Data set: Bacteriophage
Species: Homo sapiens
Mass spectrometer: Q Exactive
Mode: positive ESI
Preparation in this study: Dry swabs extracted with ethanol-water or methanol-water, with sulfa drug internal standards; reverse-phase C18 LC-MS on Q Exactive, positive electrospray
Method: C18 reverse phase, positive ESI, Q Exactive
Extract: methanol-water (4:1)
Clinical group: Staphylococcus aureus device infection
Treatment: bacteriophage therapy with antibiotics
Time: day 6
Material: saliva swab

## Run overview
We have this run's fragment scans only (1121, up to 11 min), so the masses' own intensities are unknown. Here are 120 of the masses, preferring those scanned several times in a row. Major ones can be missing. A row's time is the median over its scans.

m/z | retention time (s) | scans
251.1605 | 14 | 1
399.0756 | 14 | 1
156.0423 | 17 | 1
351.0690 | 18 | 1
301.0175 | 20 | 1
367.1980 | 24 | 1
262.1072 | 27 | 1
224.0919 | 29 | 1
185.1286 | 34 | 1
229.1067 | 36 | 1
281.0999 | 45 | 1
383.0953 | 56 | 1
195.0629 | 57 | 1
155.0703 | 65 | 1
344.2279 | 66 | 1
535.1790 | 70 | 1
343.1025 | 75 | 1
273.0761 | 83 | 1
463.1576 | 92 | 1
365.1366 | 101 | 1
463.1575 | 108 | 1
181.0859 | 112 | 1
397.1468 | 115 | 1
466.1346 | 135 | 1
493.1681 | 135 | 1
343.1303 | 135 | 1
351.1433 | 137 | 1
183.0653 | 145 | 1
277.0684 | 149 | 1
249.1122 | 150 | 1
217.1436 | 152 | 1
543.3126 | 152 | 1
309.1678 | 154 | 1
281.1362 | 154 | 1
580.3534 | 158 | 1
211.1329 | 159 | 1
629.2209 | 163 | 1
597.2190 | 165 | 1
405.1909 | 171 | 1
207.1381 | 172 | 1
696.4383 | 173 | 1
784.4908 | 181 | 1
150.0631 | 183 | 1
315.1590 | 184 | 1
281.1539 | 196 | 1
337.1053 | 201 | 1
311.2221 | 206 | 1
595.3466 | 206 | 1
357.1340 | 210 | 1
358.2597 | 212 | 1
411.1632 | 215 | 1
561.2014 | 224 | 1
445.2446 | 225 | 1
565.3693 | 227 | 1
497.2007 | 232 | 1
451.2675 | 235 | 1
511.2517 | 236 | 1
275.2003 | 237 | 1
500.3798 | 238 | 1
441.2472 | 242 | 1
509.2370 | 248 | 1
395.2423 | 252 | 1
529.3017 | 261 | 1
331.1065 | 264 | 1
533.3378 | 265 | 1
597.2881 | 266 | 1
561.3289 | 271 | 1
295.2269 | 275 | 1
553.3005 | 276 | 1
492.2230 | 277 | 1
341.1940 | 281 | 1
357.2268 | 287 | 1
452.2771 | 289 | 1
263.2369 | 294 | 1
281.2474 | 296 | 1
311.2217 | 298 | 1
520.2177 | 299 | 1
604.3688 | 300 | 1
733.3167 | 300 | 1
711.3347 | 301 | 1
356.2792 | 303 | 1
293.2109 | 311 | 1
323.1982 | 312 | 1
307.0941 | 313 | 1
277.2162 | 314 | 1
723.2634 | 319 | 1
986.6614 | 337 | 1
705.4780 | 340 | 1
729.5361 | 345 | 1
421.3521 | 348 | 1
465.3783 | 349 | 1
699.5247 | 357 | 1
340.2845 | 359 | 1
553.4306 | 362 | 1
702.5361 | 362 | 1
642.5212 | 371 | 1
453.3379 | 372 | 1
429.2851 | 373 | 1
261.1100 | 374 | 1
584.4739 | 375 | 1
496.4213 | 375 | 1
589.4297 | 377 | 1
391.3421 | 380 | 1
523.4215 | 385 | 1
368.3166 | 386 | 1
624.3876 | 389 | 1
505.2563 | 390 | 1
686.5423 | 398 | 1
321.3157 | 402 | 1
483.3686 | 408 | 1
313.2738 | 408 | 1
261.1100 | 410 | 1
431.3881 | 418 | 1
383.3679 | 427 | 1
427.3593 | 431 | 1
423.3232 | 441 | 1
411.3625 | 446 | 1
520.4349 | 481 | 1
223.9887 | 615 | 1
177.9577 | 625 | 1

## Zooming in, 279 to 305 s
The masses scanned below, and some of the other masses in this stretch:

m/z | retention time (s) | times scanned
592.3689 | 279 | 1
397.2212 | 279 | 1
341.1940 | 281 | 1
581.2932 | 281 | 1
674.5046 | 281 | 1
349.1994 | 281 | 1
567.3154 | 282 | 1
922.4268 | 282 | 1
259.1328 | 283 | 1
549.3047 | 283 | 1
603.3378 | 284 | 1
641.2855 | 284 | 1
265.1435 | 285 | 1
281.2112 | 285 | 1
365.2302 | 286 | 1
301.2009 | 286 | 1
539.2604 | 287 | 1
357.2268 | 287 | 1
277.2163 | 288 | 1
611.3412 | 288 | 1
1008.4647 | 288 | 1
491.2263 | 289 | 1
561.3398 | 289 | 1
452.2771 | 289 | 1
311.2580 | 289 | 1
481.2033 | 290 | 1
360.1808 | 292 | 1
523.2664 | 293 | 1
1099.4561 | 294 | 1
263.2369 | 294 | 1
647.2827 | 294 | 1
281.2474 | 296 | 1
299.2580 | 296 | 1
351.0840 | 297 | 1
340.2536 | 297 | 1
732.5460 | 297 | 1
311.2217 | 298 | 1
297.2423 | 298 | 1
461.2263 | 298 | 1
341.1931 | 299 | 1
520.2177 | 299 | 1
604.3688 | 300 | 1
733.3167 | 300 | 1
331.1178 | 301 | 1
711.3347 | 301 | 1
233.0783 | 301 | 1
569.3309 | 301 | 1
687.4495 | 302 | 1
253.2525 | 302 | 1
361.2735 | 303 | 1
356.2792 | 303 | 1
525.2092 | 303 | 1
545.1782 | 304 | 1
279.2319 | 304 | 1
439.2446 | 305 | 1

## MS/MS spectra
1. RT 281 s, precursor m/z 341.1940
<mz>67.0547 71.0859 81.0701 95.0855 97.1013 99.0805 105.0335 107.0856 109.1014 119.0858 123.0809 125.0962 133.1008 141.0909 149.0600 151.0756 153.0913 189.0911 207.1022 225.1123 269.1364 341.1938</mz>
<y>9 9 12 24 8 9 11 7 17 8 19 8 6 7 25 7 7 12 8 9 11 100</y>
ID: Likely formula C16H30O6 ([M+Na]+, ion C16H30NaO6+). A better scan would help confirm this. Estimated probability 0.71.
Peak assignments:
- 67.0547 C5H7+
- 71.0859 C5H11+
- 81.0701 C6H9+
- 95.0855 C7H11+
- 97.1013 C7H13+
- 99.0805 C6H11O+
- 105.0335 C7H5O+
- 107.0856 C8H11+
- 109.1014 C8H13+
- 119.0858 C9H11+
- 123.0809 C8H11O+
- 125.0962 C8H13O+
- 133.1008 C10H13+
- 141.0909 C8H13O2+
- 149.0600 C9H9O2+
- 151.0756 C9H11O2+
- 153.0913 C9H13O2+
- 269.1364 C12H22NaO5+ loss of C4H8O
- 341.1938 precursor

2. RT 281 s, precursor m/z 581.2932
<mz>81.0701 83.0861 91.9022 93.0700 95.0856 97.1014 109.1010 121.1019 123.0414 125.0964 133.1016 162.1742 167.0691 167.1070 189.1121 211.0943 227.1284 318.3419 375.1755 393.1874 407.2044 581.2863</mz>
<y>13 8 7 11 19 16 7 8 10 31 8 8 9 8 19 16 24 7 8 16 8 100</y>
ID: Small ions: 167.1070 C10H15O2+, 133.1016 C10H13+, 125.0964 C8H13O+, 109.1010 C8H13+, 97.1014 C7H13+, 95.0856 C7H11+, 93.0700 C7H9+, 83.0861 C6H11+, 81.0701 C6H9+.

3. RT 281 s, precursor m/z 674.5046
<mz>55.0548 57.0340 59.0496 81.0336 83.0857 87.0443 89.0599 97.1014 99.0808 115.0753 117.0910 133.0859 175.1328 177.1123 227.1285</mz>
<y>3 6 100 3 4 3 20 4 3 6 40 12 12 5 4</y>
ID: [M+NH4]+ of C33H68O12, probably PPG (11), CC(O)COC(C)COC(C)COC(C)COC(C)COC(C)COC(C)COC(C)COC(C)COC(C)COC(C)CO. Estimated probability 0.90.
Candidates for C33H68O12 [M+NH4]+, with the chance of each:
- PPG (11), CC(O)COC(C)COC(C)COC(C)COC(C)COC(C)COC(C)COC(C)COC(C)COC(C)COC(C)CO (0.90)
- other (0.10)
Peak assignments:
- 57.0340 C3H5O+
- 59.0496 C3H7O+
- 83.0857 C6H11+
- 89.0599 C4H9O2+ (*COC(C)CO)
- 97.1014 C7H13+
- 115.0753 C6H11O2+
- 117.0910 C6H13O2+
- 133.0859 C6H13O3+
- 175.1328 C9H19O3+
- 177.1123 C8H17O4+

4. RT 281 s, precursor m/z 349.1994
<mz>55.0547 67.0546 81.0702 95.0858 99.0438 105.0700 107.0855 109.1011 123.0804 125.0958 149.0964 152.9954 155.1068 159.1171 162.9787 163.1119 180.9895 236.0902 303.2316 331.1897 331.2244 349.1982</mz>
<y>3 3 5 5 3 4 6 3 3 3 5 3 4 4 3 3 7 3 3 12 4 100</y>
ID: Best ion formula, uncertain: C18H30NaO5+. A better scan would help confirm this. Estimated probability 0.74.
Peak assignments:
- 55.0547 C4H7+
- 67.0546 C5H7+
- 81.0702 C6H9+
- 95.0858 C7H11+
- 99.0438 C5H7O2+
- 105.0700 C8H9+
- 107.0855 C8H11+
- 109.1011 C8H13+
- 123.0804 C8H11O+
- 125.0958 C8H13O+
- 149.0964 C10H13O+
- 155.1068 C9H15O2+ loss of C9H15NaO3
- 159.1171 C12H15+
- 163.1119 C11H15O+ loss of C7H15NaO4
- 349.1982 precursor

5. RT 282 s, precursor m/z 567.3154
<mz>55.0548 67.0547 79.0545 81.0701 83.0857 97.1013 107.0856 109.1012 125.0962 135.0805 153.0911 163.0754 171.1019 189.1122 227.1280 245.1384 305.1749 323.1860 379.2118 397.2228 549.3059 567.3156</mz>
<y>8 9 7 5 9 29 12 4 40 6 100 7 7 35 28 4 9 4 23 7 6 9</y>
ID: Best ion formula, uncertain: C30H47O10+. This ion alone may not settle the call. Estimated probability 0.58.
Peak assignments:
- 55.0548 C4H7+
- 67.0547 C5H7+
- 79.0545 C6H7+
- 81.0701 C6H9+
- 83.0857 C6H11+
- 97.1013 C7H13+
- 107.0856 C8H11+
- 125.0962 C8H13O+
- 135.0805 C9H11O+
- 153.0911 C9H13O2+
- 163.0754 C10H11O2+
- 171.1019 C9H15O3+
- 189.1122 C9H17O4+
- 227.1280 C12H19O4+
- 305.1749 C18H25O4+
- 379.2118 C21H31O6+ loss of C9H16O4
- 397.2228 C21H33O7+ loss of C9H14O3
- 549.3059 C30H45O9+ loss of H2O
- 567.3156 precursor

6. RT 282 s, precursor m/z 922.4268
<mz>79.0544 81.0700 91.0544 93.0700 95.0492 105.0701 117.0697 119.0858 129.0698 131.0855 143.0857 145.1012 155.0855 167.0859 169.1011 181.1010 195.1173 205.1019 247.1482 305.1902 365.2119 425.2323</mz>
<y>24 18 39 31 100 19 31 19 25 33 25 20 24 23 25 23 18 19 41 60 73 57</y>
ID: Small ions: 169.1011 C13H13+, 167.0859 C13H11+, 155.0855 C12H11+, 145.1012 C11H13+, 143.0857 C11H11+, 131.0855 C10H11+, 129.0698 C10H9+, 119.0858 C9H11+, 117.0697 C9H9+, 105.0701 C8H9+, 95.0492 C6H7O+, 93.0700 C7H9+, 91.0544 C7H7+, 81.0700 C6H9+, 79.0544 C6H7+. Possible markers: 91.0544 (benzyl or tropylium).

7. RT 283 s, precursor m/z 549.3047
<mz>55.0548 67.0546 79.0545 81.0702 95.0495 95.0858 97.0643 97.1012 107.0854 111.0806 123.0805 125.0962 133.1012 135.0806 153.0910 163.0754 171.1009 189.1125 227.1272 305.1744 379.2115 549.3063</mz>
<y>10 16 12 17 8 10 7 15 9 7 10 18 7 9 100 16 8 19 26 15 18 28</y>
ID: Ranked ion formulas (unconfirmed): C30H45O9+, score 0.21. Small ions: 135.0806 C9H11O+, 133.1012 C10H13+, 125.0962 C8H13O+, 123.0805 C8H11O+, 111.0806 C7H11O+, 107.0854 C8H11+, 97.1012 C7H13+, 95.0858 C7H11+, 95.0495 C6H7O+, 81.0702 C6H9+, 79.0545 C6H7+, 67.0546 C5H7+, 55.0548 C4H7+.

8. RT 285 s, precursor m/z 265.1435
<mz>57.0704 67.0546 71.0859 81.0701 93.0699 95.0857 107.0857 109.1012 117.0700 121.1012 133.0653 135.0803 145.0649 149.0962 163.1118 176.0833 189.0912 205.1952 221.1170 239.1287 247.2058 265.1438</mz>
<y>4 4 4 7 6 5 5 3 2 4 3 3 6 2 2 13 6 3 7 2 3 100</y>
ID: Composition C15H21O4+; not identified further. Estimated probability 0.99.
Peak assignments:
- 57.0704 C4H9+
- 67.0546 C5H7+ loss of C10H14O4
- 71.0859 C5H11+ loss of C10H10O4
- 81.0701 C6H9+ loss of C9H12O4
- 93.0699 C7H9+ loss of C8H12O4
- 95.0857 C7H11+ loss of C8H10O4
- 107.0857 C8H11+ loss of C7H10O4
- 109.1012 C8H13+ loss of C7H8O4
- 117.0700 C9H9+ loss of C6H12O4
- 121.1012 C9H13+ loss of C6H8O4
- 133.0653 C9H9O+ loss of C6H12O3
- 135.0803 C9H11O+ loss of C6H10O3
- 145.0649 C10H9O+ loss of C5H12O3
- 149.0962 C10H13O+ loss of C5H8O3
- 163.1118 C11H15O+ loss of C4H6O3
- 176.0833 C11H12O2+•
- 189.0912 C12H13O2+ loss of C3H8O2
- 221.1170 C13H17O3+ loss of C2H4O
- 239.1287 C13H19O4+ loss of C2H2
- 265.1438 precursor

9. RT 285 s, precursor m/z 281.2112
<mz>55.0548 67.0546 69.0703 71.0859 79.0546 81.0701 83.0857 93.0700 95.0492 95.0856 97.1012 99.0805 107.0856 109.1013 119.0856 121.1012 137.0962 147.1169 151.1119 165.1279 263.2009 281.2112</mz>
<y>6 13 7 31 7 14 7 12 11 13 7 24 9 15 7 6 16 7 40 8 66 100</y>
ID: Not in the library, but it fragments like FA 18:3;O offset by -14.0157 = -CH2. That gives C17H28O3 ([M+H]+). Most simply one CH2 fewer (demethylated form or lower homolog), position undetermined. The scaffold is a hypothesis.
Peak assignments:
- 55.0548 C4H7+
- 67.0546 C5H7+
- 69.0703 C5H9+
- 71.0859 C5H11+
- 79.0546 C6H7+
- 81.0701 C6H9+
- 83.0857 C6H11+ loss of C11H18O3
- 93.0700 C7H9+ loss of C10H20O3
- 95.0492 C6H7O+ loss of C11H22O2
- 95.0856 C7H11+ loss of C10H18O3
- 97.1012 C7H13+ loss of C10H16O3
- 99.0805 C6H11O+ loss of C11H18O2
- 107.0856 C8H11+ loss of C9H18O3
- 109.1013 C8H13+ loss of C9H16O3
- 119.0856 C9H11+ loss of C8H18O3
- 121.1012 C9H13+ loss of C8H16O3
- 137.0962 C9H13O+ loss of C8H16O2
- 147.1169 C11H15+ loss of C6H14O3
- 151.1119 C10H15O+ loss of C7H14O2
- 165.1279 C11H17O+ loss of C6H12O2
- 263.2009 C17H27O2+ loss of H2O
- 281.2112 precursor

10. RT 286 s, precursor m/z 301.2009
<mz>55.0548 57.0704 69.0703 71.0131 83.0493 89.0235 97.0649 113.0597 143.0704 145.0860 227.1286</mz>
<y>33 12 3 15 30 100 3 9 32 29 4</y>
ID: Composition C16H29O5+; not identified further. Estimated probability 0.95.
Candidates for C16H28O5 [M+H]+, with the chance of each:
- C=C(C)COC(CC(=O)OCCCC)C(=O)OCCCC (in silico) (0.07)
- C=CCCOC(CC(=O)OCCCC)C(=O)OCCCC (in silico) (0.03)
- other (0.90)
Peak assignments:
- 55.0548 C4H7+
- 57.0704 C4H9+
- 71.0131 C3H3O2+
- 83.0493 C5H7O+
- 89.0235 C3H5O3+
- 113.0597 C6H9O2+ loss of C10H20O3
- 143.0704 C7H11O3+ loss of C9H18O2
- 145.0860 C7H13O3+ loss of C9H16O2

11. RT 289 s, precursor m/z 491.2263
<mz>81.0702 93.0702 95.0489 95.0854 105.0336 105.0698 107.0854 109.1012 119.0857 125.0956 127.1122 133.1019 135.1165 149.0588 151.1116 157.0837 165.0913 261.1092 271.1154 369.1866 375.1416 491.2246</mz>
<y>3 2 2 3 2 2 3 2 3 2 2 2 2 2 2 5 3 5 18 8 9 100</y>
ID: Likely formula C24H36O9 ([M+Na]+, ion C24H36NaO9+). Estimated probability 0.92.
Peak assignments:
- 81.0702 C6H9+
- 93.0702 C7H9+
- 95.0489 C6H7O+
- 95.0854 C7H11+
- 105.0336 C7H5O+
- 105.0698 C8H9+
- 107.0854 C8H11+
- 109.1012 C8H13+
- 119.0857 C9H11+
- 125.0956 C8H13O+
- 127.1122 C8H15O+
- 133.1019 C10H13+
- 135.1165 C10H15+
- 151.1116 C10H15O+
- 157.0837 C6H14NaO3+
- 165.0913 C10H13O2+
- 261.1092 C13H18NaO4+
- 271.1154 C11H20NaO6+
- 375.1416 C18H24NaO7+ loss of C6H12O2
- 491.2246 precursor

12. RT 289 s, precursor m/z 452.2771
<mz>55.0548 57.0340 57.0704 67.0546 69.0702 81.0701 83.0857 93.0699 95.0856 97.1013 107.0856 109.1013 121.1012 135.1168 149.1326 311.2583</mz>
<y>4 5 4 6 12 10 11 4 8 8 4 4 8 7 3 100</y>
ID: LPE 16:1, C21H42NO7P, [M+H]+; lysophosphatidylethanolamine by its class-specific fragments.
Peak assignments:
- 55.0548 C4H7+
- 57.0340 C3H5O+
- 57.0704 C4H9+
- 67.0546 C5H7+
- 69.0702 C5H9+
- 81.0701 C6H9+
- 83.0857 C6H11+
- 95.0856 C7H11+
- 97.1013 C7H13+
- 107.0856 C8H11+
- 109.1013 C8H13+
- 121.1012 C9H13+
- 135.1168 C10H15+
- 311.2583 C19H35O3+ loss of C2H8NO4P

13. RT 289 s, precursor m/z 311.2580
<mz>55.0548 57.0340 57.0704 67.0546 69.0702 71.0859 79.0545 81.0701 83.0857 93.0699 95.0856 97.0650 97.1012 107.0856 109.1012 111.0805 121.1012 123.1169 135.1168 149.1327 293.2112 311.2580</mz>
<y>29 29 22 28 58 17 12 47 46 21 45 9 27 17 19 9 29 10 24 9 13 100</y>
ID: Composition C19H35O3+; not identified further. May be an in-source fragment. Estimated probability 1.00.
Peak assignments:
- 55.0548 C4H7+
- 57.0340 C3H5O+
- 57.0704 C4H9+
- 67.0546 C5H7+
- 69.0702 C5H9+
- 71.0859 C5H11+
- 79.0545 C6H7+
- 81.0701 C6H9+
- 83.0857 C6H11+
- 93.0699 C7H9+
- 95.0856 C7H11+
- 97.0650 C6H9O+
- 97.1012 C7H13+
- 107.0856 C8H11+
- 109.1012 C8H13+
- 111.0805 C7H11O+
- 121.1012 C9H13+ loss of C10H22O3
- 123.1169 C9H15+ loss of C10H20O3
- 135.1168 C10H15+ loss of C9H20O3
- 149.1327 C11H17+ loss of C8H18O3
- 311.2580 precursor

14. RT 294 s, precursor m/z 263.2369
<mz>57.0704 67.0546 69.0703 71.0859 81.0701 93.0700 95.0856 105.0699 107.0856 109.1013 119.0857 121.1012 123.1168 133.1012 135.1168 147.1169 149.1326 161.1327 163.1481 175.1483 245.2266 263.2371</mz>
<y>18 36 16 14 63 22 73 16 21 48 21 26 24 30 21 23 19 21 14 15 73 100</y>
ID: Composition C18H31O+; not identified further. Estimated probability 1.00.
Peak assignments:
- 57.0704 C4H9+
- 67.0546 C5H7+ loss of C13H24O
- 69.0703 C5H9+ loss of C13H22O
- 71.0859 C5H11+ loss of C13H20O
- 81.0701 C6H9+ loss of C12H22O
- 93.0700 C7H9+ loss of C11H22O
- 95.0856 C7H11+ loss of C11H20O
- 105.0699 C8H9+ loss of C10H22O
- 107.0856 C8H11+ loss of C10H20O
- 109.1013 C8H13+ loss of C10H18O
- 119.0857 C9H11+ loss of C9H20O
- 121.1012 C9H13+ loss of C9H18O
- 123.1168 C9H15+ loss of C9H16O
- 133.1012 C10H13+ loss of C8H18O
- 135.1168 C10H15+ loss of C8H16O
- 147.1169 C11H15+ loss of C7H16O
- 149.1326 C11H17+ loss of C7H14O
- 161.1327 C12H17+ loss of C6H14O
- 163.1481 C12H19+ loss of C6H12O
- 175.1483 C13H19+ loss of C5H12O
- 245.2266 C18H29+ loss of H2O
- 263.2371 precursor

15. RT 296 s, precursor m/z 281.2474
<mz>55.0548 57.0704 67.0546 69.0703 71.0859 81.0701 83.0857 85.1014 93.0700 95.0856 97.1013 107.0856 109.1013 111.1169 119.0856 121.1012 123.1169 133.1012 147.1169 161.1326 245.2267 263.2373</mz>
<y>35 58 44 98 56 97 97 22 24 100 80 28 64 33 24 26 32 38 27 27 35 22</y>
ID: Composition C18H33O2+; not identified further. Estimated probability 1.00. Class: Fatty Acyls.
Peak assignments:
- 55.0548 C4H7+
- 57.0704 C4H9+
- 67.0546 C5H7+
- 69.0703 C5H9+
- 71.0859 C5H11+
- 81.0701 C6H9+
- 83.0857 C6H11+ loss of C12H22O2
- 85.1014 C6H13+ loss of C12H20O2
- 93.0700 C7H9+ loss of C11H24O2
- 95.0856 C7H11+ loss of C11H22O2
- 97.1013 C7H13+ loss of C11H20O2
- 107.0856 C8H11+ loss of C10H22O2
- 109.1013 C8H13+ loss of C10H20O2
- 111.1169 C8H15+ loss of C10H18O2
- 119.0856 C9H11+
- 121.1012 C9H13+ loss of C9H20O2
- 123.1169 C9H15+ loss of C9H18O2
- 133.1012 C10H13+
- 147.1169 C11H15+
- 245.2267 C18H29+ loss of 2 H2O
- 263.2373 C18H31O+ loss of H2O

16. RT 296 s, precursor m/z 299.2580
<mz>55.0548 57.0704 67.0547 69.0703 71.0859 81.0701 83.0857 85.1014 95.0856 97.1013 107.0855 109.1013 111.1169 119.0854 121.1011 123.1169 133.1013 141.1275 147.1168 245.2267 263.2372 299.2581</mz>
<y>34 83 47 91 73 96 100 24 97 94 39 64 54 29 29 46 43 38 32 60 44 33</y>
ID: Composition C18H35O3+; not identified further. Estimated probability 1.00. Class: Fatty Acyls.
Peak assignments:
- 55.0548 C4H7+
- 57.0704 C4H9+
- 67.0547 C5H7+
- 69.0703 C5H9+
- 71.0859 C5H11+
- 81.0701 C6H9+
- 83.0857 C6H11+
- 85.1014 C6H13+
- 95.0856 C7H11+
- 97.1013 C7H13+
- 107.0855 C8H11+
- 109.1013 C8H13+ loss of C10H22O3
- 111.1169 C8H15+ loss of C10H20O3
- 119.0854 C9H11+
- 121.1011 C9H13+
- 123.1169 C9H15+ loss of C9H20O3
- 133.1013 C10H13+
- 141.1275 C9H17O+ loss of C9H18O2
- 147.1168 C11H15+
- 245.2267 C18H29+ loss of 3 H2O
- 263.2372 C18H31O+ loss of 2 H2O
- 299.2581 precursor

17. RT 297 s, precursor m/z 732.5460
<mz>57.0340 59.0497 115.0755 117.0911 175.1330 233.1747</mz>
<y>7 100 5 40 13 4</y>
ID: [M+NH4]+ of C36H74O13: PPG (12), CC(O)COC(C)COC(C)COC(C)COC(C)COC(C)COC(C)COC(C)COC(C)COC(C)COC(C)COC(C)CO. Estimated probability 0.95.
Candidates for C36H74O13 [M+NH4]+, with the chance of each:
- PPG (12), CC(O)COC(C)COC(C)COC(C)COC(C)COC(C)COC(C)COC(C)COC(C)COC(C)COC(C)COC(C)CO (0.95)
- other (0.05)
Peak assignments:
- 57.0340 C3H5O+
- 59.0497 C3H7O+
- 115.0755 C6H11O2+
- 117.0911 C6H13O2+
- 175.1330 C9H19O3+

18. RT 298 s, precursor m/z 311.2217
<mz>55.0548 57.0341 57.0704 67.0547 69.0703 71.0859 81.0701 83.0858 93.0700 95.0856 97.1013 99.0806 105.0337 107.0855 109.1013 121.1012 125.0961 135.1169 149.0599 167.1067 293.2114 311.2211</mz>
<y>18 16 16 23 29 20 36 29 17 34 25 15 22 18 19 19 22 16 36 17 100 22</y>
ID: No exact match. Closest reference: FA 18:1;O2 ([M+H-H2O]+ 297.2424), shifted by +13.9793 (+O -H2). Ion formula C18H31O4+. The scaffold is a hypothesis.
Peak assignments:
- 55.0548 C4H7+
- 57.0341 C3H5O+
- 57.0704 C4H9+
- 67.0547 C5H7+
- 69.0703 C5H9+
- 71.0859 C5H11+
- 81.0701 C6H9+
- 83.0858 C6H11+
- 93.0700 C7H9+
- 95.0856 C7H11+
- 97.1013 C7H13+
- 105.0337 C7H5O+
- 107.0855 C8H11+
- 109.1013 C8H13+
- 121.1012 C9H13+ loss of C9H18O4
- 125.0961 C8H13O+ loss of C10H18O3
- 135.1169 C10H15+ loss of C8H16O4
- 149.0599 C9H9O2+
- 167.1067 C10H15O2+ loss of C8H16O2
- 293.2114 C18H29O3+ loss of H2O
- 311.2211 precursor

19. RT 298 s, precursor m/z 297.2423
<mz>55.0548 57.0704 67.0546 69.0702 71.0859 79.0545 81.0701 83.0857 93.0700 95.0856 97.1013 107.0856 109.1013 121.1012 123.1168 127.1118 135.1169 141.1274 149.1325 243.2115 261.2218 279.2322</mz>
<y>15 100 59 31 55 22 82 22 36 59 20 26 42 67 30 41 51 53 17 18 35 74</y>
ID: Composition C18H33O3+; not identified further. Estimated probability 1.00.
Peak assignments:
- 55.0548 C4H7+
- 57.0704 C4H9+
- 67.0546 C5H7+
- 69.0702 C5H9+
- 71.0859 C5H11+
- 79.0545 C6H7+
- 81.0701 C6H9+
- 83.0857 C6H11+
- 93.0700 C7H9+
- 95.0856 C7H11+
- 97.1013 C7H13+
- 107.0856 C8H11+ loss of C10H22O3
- 109.1013 C8H13+ loss of C10H20O3
- 121.1012 C9H13+ loss of C9H20O3
- 123.1168 C9H15+ loss of C9H18O3
- 127.1118 C8H15O+ loss of C10H18O2
- 135.1169 C10H15+ loss of C8H18O3
- 141.1274 C9H17O+ loss of C9H16O2
- 149.1325 C11H17+ loss of C7H16O3
- 243.2115 C18H27+ loss of 3 H2O
- 261.2218 C18H29O+ loss of 2 H2O
- 279.2322 C18H31O2+ loss of H2O

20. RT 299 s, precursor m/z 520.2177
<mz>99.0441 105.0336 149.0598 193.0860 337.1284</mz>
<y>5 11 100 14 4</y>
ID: Likely formula C26H30O10 ([M+NH4]+, ion C26H34NO10+). Estimated probability 0.97.
Candidates for C26H30O10 [M+NH4]+, with the chance of each:
- O=C(CCC(=O)OCCOCCOC(=O)c1ccccc1)OCCOCCOC(=O)c1ccccc1 (in silico) (0.23)
- other (0.77)
Peak assignments:
- 99.0441 C5H7O2+
- 105.0336 C7H5O+
- 149.0598 C9H9O2+
- 193.0860 C11H13O3+

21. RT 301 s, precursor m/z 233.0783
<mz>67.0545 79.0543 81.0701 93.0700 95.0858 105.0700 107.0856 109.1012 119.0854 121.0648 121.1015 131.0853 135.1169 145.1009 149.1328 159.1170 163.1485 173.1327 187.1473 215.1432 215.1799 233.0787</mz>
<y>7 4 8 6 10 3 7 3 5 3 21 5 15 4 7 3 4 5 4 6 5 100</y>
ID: Likely formula C11H14O4 ([M+Na]+, ion C11H14NaO4+). Estimated probability 0.91.
Peak assignments:
- 67.0545 C5H7+ loss of C6H7NaO4
- 79.0543 C6H7+ loss of C5H7NaO4
- 81.0701 C6H9+ loss of C5H5NaO4
- 93.0700 C7H9+ loss of C4H5NaO4
- 95.0858 C7H11+ loss of C4H3NaO4
- 105.0700 C8H9+ loss of C3H5NaO4
- 107.0856 C8H11+ loss of C3H3NaO4
- 109.1012 C8H13+ loss of C3HNaO4
- 119.0854 C9H11+ loss of C2H3NaO4
- 121.0648 C8H9O+ loss of C3H5NaO3
- 121.1015 C9H13+ loss of C2HNaO4
- 131.0853 C10H11+ loss of CH3NaO4
- 233.0787 precursor

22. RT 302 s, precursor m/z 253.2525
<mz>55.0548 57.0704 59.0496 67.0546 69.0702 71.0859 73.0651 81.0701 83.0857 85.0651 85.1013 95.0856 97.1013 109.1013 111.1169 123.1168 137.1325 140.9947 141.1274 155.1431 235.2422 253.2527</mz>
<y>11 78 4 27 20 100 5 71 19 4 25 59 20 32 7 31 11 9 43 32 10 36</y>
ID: Composition C17H33O+; not identified further. Estimated probability 1.00.
Peak assignments:
- 55.0548 C4H7+ loss of C13H26O
- 57.0704 C4H9+ loss of C13H24O
- 59.0496 C3H7O+ loss of C14H26
- 67.0546 C5H7+ loss of C12H26O
- 69.0702 C5H9+ loss of C12H24O
- 71.0859 C5H11+ loss of C12H22O
- 73.0651 C4H9O+ loss of C13H24
- 81.0701 C6H9+ loss of C11H24O
- 83.0857 C6H11+ loss of C11H22O
- 85.1013 C6H13+ loss of C11H20O
- 95.0856 C7H11+ loss of C10H22O
- 97.1013 C7H13+ loss of C10H20O
- 109.1013 C8H13+ loss of C9H20O
- 111.1169 C8H15+ loss of C9H18O
- 123.1168 C9H15+ loss of C8H18O
- 137.1325 C10H17+ loss of C7H16O
- 141.1274 C9H17O+ loss of C8H16
- 155.1431 C10H19O+ loss of C7H14
- 235.2422 C17H31+ loss of H2O
- 253.2527 precursor

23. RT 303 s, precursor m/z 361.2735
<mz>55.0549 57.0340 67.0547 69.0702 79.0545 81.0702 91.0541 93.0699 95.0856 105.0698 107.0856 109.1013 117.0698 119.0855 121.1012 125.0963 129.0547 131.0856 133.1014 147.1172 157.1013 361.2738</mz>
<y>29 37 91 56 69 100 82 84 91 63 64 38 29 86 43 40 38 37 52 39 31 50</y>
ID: Composition C23H37O3+; not identified further. Estimated probability 1.00.
Peak assignments:
- 55.0549 C4H7+
- 57.0340 C3H5O+
- 67.0547 C5H7+
- 69.0702 C5H9+
- 79.0545 C6H7+
- 81.0702 C6H9+
- 91.0541 C7H7+
- 93.0699 C7H9+
- 95.0856 C7H11+
- 105.0698 C8H9+
- 107.0856 C8H11+
- 109.1013 C8H13+
- 117.0698 C9H9+
- 119.0855 C9H11+
- 121.1012 C9H13+
- 125.0963 C8H13O+
- 129.0547 C6H9O3+
- 131.0856 C10H11+
- 133.1014 C10H13+
- 147.1172 C11H15+
- 157.1013 C12H13+
- 361.2738 precursor

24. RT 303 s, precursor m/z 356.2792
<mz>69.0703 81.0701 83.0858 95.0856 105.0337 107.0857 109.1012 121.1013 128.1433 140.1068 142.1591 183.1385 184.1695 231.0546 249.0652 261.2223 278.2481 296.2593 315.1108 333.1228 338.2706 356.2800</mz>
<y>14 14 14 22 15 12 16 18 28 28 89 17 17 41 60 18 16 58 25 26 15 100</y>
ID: Composition C20H38NO4+; not identified further. Estimated probability 0.96.
Peak assignments:
- 69.0703 C5H9+
- 81.0701 C6H9+
- 83.0858 C6H11+
- 95.0856 C7H11+
- 105.0337 C7H5O+
- 107.0857 C8H11+
- 109.1012 C8H13+
- 121.1013 C9H13+
- 128.1433 C8H18N+
- 140.1068 C8H14NO+
- 142.1591 C9H20N+
- 183.1385 C11H19O2+ loss of C9H19NO2
- 184.1695 C11H22NO+ loss of C9H16O3
- 261.2223 C18H29O+
- 278.2481 C18H32NO+ loss of C2H6O3
- 296.2593 C18H34NO2+ loss of C2H4O2
- 356.2800 precursor

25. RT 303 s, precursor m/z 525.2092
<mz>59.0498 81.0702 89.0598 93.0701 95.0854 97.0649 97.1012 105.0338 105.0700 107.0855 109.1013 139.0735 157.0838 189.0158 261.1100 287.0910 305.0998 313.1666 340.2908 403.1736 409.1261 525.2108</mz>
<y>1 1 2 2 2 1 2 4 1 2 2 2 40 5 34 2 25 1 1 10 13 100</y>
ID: Likely formula C27H34O9 ([M+Na]+, ion C27H34NaO9+). Estimated probability 0.98. Class: Benzene and substituted derivatives.
Peak assignments:
- 89.0598 C4H9O2+
- 95.0854 C7H11+
- 97.1012 C7H13+
- 105.0338 C7H5O+
- 107.0855 C8H11+
- 109.1013 C8H13+
- 139.0735 C6H12NaO2+
- 157.0838 C6H14NaO3+
- 189.0158 C8H6NaO4+
- 261.1100 C13H18NaO4+
- 287.0910 C16H15O5+
- 305.0998 C14H18NaO6+
- 403.1736 C20H28NaO7+ loss of C7H6O2
- 409.1261 C21H22NaO7+ loss of C6H12O2
- 525.2108 precursor

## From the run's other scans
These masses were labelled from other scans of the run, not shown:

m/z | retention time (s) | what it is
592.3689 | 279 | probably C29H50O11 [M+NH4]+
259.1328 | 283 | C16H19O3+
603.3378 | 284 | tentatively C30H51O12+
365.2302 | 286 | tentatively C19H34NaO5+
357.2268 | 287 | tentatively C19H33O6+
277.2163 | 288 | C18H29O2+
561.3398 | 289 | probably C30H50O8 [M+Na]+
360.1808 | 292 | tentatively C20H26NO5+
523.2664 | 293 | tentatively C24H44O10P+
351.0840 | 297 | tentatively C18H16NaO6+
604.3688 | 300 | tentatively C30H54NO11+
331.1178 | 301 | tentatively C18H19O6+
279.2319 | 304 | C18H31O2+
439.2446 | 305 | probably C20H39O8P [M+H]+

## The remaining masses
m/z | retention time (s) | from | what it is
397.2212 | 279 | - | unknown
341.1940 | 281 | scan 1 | probably C16H30O6 [M+Na]+
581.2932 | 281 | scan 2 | unknown
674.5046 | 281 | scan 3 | likely PPG (11), C33H68O12 [M+NH4]+, usually a lab contaminant
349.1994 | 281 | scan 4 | tentatively C18H30NaO5+
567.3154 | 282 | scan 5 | tentatively C30H47O10+
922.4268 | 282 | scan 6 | unknown
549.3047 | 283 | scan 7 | unknown
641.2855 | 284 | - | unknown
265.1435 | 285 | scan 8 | C15H21O4+
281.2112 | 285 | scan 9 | probably C17H28O3 [M+H]+
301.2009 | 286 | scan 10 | C16H29O5+
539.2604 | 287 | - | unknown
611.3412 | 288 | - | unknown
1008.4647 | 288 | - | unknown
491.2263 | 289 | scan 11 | probably C24H36O9 [M+Na]+
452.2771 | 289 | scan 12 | LPE 16:1, C21H42NO7P [M+H]+
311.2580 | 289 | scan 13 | C19H35O3+
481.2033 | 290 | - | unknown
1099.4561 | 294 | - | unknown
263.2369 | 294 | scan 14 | C18H31O+
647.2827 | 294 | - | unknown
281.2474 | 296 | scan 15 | C18H33O2+
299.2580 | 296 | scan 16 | C18H35O3+
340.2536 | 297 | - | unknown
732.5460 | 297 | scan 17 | PPG (12), C36H74O13 [M+NH4]+, usually a lab contaminant
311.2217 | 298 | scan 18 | C18H31O4+
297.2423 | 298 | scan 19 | C18H33O3+
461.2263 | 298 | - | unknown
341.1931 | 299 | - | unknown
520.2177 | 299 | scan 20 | probably C26H30O10 [M+NH4]+
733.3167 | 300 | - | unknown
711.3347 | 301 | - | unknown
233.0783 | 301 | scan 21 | probably C11H14O4 [M+Na]+
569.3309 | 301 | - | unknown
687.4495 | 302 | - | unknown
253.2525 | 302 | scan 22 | C17H33O+
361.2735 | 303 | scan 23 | C23H37O3+
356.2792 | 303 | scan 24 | C20H38NO4+
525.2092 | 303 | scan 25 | probably C27H34O9 [M+Na]+
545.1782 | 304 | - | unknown